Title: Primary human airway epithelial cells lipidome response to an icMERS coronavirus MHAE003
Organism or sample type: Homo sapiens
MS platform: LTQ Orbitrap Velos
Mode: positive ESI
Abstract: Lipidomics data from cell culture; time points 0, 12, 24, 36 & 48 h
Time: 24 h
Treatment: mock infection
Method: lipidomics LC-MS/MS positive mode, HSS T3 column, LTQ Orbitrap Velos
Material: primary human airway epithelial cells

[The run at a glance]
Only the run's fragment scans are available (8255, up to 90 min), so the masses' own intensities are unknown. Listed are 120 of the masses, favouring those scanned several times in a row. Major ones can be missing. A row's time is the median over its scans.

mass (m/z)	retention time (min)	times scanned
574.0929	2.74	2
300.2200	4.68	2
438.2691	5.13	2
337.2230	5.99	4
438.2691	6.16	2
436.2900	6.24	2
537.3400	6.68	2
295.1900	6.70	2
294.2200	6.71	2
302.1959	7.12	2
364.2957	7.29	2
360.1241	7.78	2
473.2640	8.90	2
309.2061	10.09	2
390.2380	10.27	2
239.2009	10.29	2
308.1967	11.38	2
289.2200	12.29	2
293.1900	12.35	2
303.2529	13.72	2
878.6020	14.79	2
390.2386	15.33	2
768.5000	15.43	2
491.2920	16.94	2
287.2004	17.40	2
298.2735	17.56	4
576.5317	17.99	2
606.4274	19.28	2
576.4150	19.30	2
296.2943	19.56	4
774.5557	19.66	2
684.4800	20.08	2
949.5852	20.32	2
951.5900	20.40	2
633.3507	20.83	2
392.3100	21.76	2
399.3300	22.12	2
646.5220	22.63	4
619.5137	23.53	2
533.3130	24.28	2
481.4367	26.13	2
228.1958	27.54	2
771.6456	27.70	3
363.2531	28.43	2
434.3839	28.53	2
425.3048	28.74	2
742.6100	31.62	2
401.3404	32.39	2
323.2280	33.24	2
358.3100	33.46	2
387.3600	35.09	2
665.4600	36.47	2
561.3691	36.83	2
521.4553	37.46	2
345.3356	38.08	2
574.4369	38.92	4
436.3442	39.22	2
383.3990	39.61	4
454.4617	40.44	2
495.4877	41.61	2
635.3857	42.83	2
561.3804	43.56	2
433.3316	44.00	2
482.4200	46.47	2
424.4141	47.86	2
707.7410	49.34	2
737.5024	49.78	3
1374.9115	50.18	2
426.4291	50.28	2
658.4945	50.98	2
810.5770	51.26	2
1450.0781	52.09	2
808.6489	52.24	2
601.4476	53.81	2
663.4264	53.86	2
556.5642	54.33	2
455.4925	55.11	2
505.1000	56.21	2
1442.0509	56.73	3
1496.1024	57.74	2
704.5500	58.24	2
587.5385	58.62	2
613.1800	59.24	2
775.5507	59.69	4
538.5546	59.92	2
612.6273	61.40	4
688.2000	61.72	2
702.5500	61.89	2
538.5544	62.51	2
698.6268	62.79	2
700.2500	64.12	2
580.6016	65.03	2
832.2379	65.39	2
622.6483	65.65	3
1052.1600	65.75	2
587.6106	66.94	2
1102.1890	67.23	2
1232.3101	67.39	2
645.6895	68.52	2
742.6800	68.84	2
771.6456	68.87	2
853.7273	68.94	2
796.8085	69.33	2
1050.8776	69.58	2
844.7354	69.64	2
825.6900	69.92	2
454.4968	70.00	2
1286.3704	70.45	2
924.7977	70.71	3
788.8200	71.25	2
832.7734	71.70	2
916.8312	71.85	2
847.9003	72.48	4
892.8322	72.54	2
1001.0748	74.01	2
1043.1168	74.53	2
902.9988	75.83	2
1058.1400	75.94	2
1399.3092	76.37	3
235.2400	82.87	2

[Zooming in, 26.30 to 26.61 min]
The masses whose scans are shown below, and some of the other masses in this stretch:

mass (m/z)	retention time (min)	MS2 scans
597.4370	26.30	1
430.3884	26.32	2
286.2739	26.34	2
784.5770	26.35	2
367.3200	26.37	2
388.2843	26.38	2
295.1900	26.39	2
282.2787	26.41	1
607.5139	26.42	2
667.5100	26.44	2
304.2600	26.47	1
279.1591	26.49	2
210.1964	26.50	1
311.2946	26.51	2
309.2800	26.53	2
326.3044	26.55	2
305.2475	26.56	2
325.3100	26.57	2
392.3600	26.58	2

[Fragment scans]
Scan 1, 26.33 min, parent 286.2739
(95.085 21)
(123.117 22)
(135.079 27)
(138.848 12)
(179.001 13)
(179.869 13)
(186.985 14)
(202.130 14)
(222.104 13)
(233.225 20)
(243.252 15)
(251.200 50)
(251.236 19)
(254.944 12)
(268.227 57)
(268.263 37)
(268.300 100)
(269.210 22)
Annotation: Ion formula probably C17H36NO2+.

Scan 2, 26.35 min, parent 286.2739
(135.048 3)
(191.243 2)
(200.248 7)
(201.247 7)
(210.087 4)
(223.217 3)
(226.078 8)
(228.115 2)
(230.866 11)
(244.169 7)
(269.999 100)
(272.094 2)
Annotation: Ion formula probably C17H36NO2+. Some main peaks are unassigned, so the spectrum may be mixed.

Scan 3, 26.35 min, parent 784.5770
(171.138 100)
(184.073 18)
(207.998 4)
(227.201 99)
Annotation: [M+NH4]+ of C40H78O13; probably CCCCCCCCCCCC(=O)OCCOCCOCCOCCOCCOCCOCCOCCOCCOCCOC(=O)CCCCCCC or a near isomer. Likely class: Glycerolipids.
Peak assignments: 171.138 C10H19O2+ | 227.201 C14H27O2+

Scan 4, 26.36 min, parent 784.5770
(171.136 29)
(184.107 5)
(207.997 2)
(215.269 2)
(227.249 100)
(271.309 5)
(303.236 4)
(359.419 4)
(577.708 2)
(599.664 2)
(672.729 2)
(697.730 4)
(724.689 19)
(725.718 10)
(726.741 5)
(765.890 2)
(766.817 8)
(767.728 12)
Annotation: Ion formula C40H82NO13+; adduct and structure open. A better scan would help confirm this. Some main peaks are unassigned, so the spectrum may be mixed.

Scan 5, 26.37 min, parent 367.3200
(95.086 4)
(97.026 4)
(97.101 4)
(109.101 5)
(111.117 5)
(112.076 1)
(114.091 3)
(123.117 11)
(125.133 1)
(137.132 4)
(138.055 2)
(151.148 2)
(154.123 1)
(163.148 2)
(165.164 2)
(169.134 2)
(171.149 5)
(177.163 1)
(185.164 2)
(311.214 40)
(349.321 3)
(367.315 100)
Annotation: Low-mass fragments fit 163.148 C12H19+, 137.132 C10H17+, 123.117 C9H15+, 111.117 C8H15+, 109.101 C8H13+, 97.101 C7H13+, 95.086 C7H11+.

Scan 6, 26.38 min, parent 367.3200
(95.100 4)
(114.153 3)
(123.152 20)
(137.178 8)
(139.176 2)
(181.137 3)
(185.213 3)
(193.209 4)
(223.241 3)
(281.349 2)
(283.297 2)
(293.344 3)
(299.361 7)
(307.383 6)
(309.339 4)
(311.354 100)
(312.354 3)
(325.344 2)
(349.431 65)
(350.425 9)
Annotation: Ion formula probably C23H43O3+. A better scan would help confirm this. Some main peaks are unassigned, so the spectrum may be mixed.

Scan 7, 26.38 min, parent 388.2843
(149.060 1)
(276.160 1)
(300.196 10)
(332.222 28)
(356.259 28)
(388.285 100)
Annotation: Ion C24H38NO3+, likely [M+H]+ of C24H37NO3; structure open.
Peak assignments: 300.196 C19H26NO2+ (C5H12O lost) | 332.222 C20H30NO3+ (C4H8 lost) | 356.259 C23H34NO2+ (CH4O lost) | 388.285 C24H38NO3+ (precursor)

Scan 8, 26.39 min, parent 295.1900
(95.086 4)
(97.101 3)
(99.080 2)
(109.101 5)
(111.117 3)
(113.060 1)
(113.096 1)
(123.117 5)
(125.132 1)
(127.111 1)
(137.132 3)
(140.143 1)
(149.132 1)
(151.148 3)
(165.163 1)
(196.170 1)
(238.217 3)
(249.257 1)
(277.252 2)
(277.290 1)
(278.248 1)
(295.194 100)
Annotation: Losses from the precursor: C6H10O4 to 149.132. Low-mass fragments fit 165.163 C12H21+, 151.148 C11H19+, 149.132 C11H17+, 140.143 C9H18N+, 137.132 C10H17+, 125.132 C9H17+, 123.117 C9H15+, 111.117 C8H15+, 109.101 C8H13+, 97.101 C7H13+, 95.086 C7H11+.

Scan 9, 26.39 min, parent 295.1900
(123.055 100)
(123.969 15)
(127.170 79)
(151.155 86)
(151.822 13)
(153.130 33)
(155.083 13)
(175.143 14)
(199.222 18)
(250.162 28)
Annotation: Ion formula probably C17H27O4+. A better scan would help confirm this. Some main peaks are unassigned, so the spectrum may be mixed.

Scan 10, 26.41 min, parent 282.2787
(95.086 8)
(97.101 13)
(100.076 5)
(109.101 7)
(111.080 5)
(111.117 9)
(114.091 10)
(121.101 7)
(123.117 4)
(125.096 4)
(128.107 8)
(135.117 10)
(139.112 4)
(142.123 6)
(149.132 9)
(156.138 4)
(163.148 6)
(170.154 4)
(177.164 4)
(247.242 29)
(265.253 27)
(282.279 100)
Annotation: A weak lead: FA 18:1 amide, C18H35NO, [M+H]+.
Peak assignments: 95.086 C7H11+ (C11H25NO lost) | 97.101 C7H13+ (C11H23NO lost) | 100.076 C5H10NO+ (C13H26 lost) | 109.101 C8H13+ (C10H23NO lost) | 111.080 C7H11O+ (C11H25N lost) | 111.117 C8H15+ (C10H21NO lost) | 114.091 C6H12NO+ (C12H24 lost) | 121.101 C9H13+ | 123.117 C9H15+ (C9H21NO lost) | 125.096 C8H13O+ (C10H23N lost) | 128.107 C7H14NO+ (C11H22 lost) | 135.117 C10H15+ | 139.112 C9H15O+ (C9H21N lost) | 142.123 C8H16NO+ (C10H20 lost) | 149.132 C11H17+ | 156.138 C9H18NO+ (C9H18 lost) | 170.154 C10H20NO+ (C8H16 lost) | 247.242 C18H31+ (H2O + NH3 lost) | 265.253 C18H33O+ (NH3 lost) | 282.279 C18H36NO+ (precursor)

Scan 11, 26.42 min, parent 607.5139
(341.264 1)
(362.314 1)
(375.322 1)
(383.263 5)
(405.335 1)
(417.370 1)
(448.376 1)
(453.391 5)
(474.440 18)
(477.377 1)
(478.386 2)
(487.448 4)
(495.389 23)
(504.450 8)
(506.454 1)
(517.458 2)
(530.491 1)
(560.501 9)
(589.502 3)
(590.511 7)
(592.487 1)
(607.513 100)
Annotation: Reads as inorganic or metal-containing ion. A better scan would help confirm this.

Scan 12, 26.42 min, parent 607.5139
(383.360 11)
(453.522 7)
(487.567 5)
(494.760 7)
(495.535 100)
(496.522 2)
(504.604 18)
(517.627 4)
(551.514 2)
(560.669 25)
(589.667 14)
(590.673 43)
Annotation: Reads as inorganic or metal-containing ion. A better scan would help confirm this.

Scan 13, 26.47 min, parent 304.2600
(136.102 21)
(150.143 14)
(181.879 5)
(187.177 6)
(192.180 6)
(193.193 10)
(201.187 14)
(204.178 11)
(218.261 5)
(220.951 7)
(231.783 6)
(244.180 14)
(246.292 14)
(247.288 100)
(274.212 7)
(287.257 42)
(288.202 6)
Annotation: Ion formula C18H35NNaO+; adduct and structure open. This ion alone may not settle the call. Some main peaks are unassigned, so the spectrum may be mixed.

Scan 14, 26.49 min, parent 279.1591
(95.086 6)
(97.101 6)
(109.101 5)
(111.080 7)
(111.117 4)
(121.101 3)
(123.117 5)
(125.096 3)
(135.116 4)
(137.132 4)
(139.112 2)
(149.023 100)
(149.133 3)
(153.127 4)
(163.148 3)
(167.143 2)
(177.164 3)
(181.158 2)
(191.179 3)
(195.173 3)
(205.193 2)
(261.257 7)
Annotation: Ion C16H23O4+, likely [M+H]+ of C16H22O4; structure open.
Possible structures for C16H22O4 [M+H]+ (probability): Diisobutyl phthalate, CC(C)COC(=O)c1ccccc1C(=O)OCC(C)C: 27% | Dibutyl phthalate, CCCCOC(=O)c1ccccc1C(=O)OCCCC: 13% | Octyl hydrogen phthalate, CCCCCCCCOC(=O)c1ccccc1C(=O)O: 11% | MEHP, CCCCC(CC)COC(=O)c1ccccc1C(=O)O: 5% | something else: 44%
Peak assignments: 95.086 C7H11+ (C9H12O4 lost) | 97.101 C7H13+ (C9H10O4 lost) | 109.101 C8H13+ (C8H10O4 lost) | 111.080 C7H11O+ (C9H12O3 lost) | 123.117 C9H15+ (C7H8O4 lost) | 137.132 C10H17+ (C6H6O4 lost) | 149.023 C8H5O3+ (C8H18O lost)

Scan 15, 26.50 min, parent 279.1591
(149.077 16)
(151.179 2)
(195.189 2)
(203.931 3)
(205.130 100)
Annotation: Ion formula C16H23O4+; adduct and structure open. A better scan would help confirm this. Some main peaks are unassigned, so the spectrum may be mixed.

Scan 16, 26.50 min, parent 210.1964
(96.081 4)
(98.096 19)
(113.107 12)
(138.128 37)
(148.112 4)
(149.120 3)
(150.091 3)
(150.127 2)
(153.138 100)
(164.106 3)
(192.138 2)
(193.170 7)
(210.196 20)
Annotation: Ion formula C12H24N3+; adduct and structure open.
Peak assignments: 98.096 C6H12N+ (C6H12N2 lost) | 113.107 C6H13N2+ (C6H11N lost) | 138.128 C9H16N+ (C3H8N2 lost) | 153.138 C9H17N2+ (C3H7N lost) | 193.170 C12H21N2+ (NH3 lost) | 210.196 C12H24N3+ (precursor)

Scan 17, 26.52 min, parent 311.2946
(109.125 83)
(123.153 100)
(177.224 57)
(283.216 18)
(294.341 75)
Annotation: Ion formula probably C20H39O2+. Some main peaks are unassigned, so the spectrum may be mixed.

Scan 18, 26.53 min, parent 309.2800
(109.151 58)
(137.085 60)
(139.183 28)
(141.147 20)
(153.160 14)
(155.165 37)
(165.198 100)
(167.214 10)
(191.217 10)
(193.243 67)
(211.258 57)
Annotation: Ion formula C20H37O2+; adduct and structure open. A better scan would help confirm this. Some main peaks are unassigned, so the spectrum may be mixed.

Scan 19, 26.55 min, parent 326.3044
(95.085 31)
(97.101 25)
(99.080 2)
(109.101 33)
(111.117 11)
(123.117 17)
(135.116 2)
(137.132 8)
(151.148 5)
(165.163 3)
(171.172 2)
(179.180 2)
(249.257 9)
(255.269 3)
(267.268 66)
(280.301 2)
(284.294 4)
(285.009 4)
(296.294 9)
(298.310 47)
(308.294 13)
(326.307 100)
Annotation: Ion C20H40NO2+, likely [M+H]+ of C20H39NO2; structure open.
Possible structures for C20H39NO2 [M+H]+ (probability): N-(2-oxoethyl)octadecanamide, CCCCCCCCCCCCCCCCCC(=O)NCC=O: 36% | something else: 64%
Peak assignments: 95.085 C7H11+ | 97.101 C7H13+ | 109.101 C8H13+ | 111.117 C8H15+ | 123.117 C9H15+ | 137.132 C10H17+ (C10H23NO2 lost) | 151.148 C11H19+ (C9H21NO2 lost) | 165.163 C12H21+ (C8H19NO2 lost) | 249.257 C18H33+ (C2H7NO2 lost) | 267.268 C18H35O+ (C2H5NO lost) | 284.294 C18H38NO+ (C2H2O lost) | 296.294 C19H38NO+ (CH2O lost) | 298.310 C19H40NO+ (CO lost) | 308.294 C20H38NO+ (H2O lost) | 326.307 C20H40NO2+ (precursor)

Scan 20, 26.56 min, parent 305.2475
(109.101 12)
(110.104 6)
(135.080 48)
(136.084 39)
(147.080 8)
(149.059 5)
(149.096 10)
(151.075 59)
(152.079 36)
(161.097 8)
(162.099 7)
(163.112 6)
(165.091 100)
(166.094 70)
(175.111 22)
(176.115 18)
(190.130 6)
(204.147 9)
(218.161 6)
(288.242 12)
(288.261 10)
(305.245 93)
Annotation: Low-mass fragments fit 163.112 C11H15O+, 109.101 C8H13+.

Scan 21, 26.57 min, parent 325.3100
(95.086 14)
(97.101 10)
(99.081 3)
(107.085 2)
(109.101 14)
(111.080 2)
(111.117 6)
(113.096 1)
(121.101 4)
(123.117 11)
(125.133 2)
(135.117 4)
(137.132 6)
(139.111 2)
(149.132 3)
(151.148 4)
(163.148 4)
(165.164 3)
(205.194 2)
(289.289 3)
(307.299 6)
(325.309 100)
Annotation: Ion C21H41O2+, likely [M+H]+ of C21H40O2; structure open.
Peak assignments: 95.086 C7H11+ | 97.101 C7H13+ | 99.081 C6H11O+ | 107.085 C8H11+ | 109.101 C8H13+ | 111.080 C7H11O+ | 111.117 C8H15+ | 113.096 C7H13O+ | 121.101 C9H13+ | 123.117 C9H15+ | 125.133 C9H17+ | 135.117 C10H15+ | 137.132 C10H17+ (C11H24O2 lost) | 139.111 C9H15O+ (C12H26O lost) | 149.132 C11H17+ | 151.148 C11H19+ (C10H22O2 lost) | 163.148 C12H19+ | 165.164 C12H21+ (C9H20O2 lost) | 289.289 C21H37+ (2 H2O lost) | 307.299 C21H39O+ (H2O lost) | 325.309 C21H41O2+ (precursor)

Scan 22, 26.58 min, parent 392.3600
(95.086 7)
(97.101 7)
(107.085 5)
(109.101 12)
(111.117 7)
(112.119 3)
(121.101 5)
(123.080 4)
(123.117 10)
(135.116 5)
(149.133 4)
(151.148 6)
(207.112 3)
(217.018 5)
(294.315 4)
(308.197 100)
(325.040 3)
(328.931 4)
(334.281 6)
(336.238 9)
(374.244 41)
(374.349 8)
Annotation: Low-mass fragments fit 151.148 C11H19+, 123.117 C9H15+, 111.117 C8H15+, 109.101 C8H13+, 97.101 C7H13+, 95.086 C7H11+.

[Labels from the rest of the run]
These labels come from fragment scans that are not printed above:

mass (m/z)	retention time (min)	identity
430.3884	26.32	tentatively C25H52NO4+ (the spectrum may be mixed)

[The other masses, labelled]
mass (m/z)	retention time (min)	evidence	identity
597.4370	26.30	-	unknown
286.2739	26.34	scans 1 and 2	tentatively C17H36NO2+
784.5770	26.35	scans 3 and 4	likely CCCCCCCCCCCC(=O)OCCOCCOCCOCCOCCOCCOCCOCCOCCOCCOC(=O)CCCCCCC or an isomer, C40H78O13 [M+NH4]+, usually a lab contaminant
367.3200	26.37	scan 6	tentatively C23H43O3+ (the spectrum may be mixed)
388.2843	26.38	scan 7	probably C24H37NO3 [M+H]+
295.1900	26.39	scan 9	tentatively C17H27O4+ (the spectrum may be mixed)
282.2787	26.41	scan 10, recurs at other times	tentatively FA 18:1 amide, C18H35NO [M+H]+, usually a lab contaminant (perhaps background, or a peak's tail)
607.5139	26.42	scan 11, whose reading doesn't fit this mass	unknown
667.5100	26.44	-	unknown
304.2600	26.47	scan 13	probably C18H35NNaO+ (the spectrum may be mixed)
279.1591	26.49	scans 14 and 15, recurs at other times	probably C16H22O4 [M+H]+ (perhaps background, or a peak's tail)
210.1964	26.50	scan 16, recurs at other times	C12H24N3+ (perhaps background, or a peak's tail)
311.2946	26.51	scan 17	tentatively C20H39O2+ (the spectrum may be mixed)
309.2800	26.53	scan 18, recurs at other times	probably C20H37O2+ (the spectrum may be mixed) (perhaps background, or a peak's tail)
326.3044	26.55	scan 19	probably C20H39NO2 [M+H]+
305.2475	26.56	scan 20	unknown
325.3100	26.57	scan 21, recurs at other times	probably C21H40O2 [M+H]+ (perhaps background, or a peak's tail)
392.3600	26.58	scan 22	unknown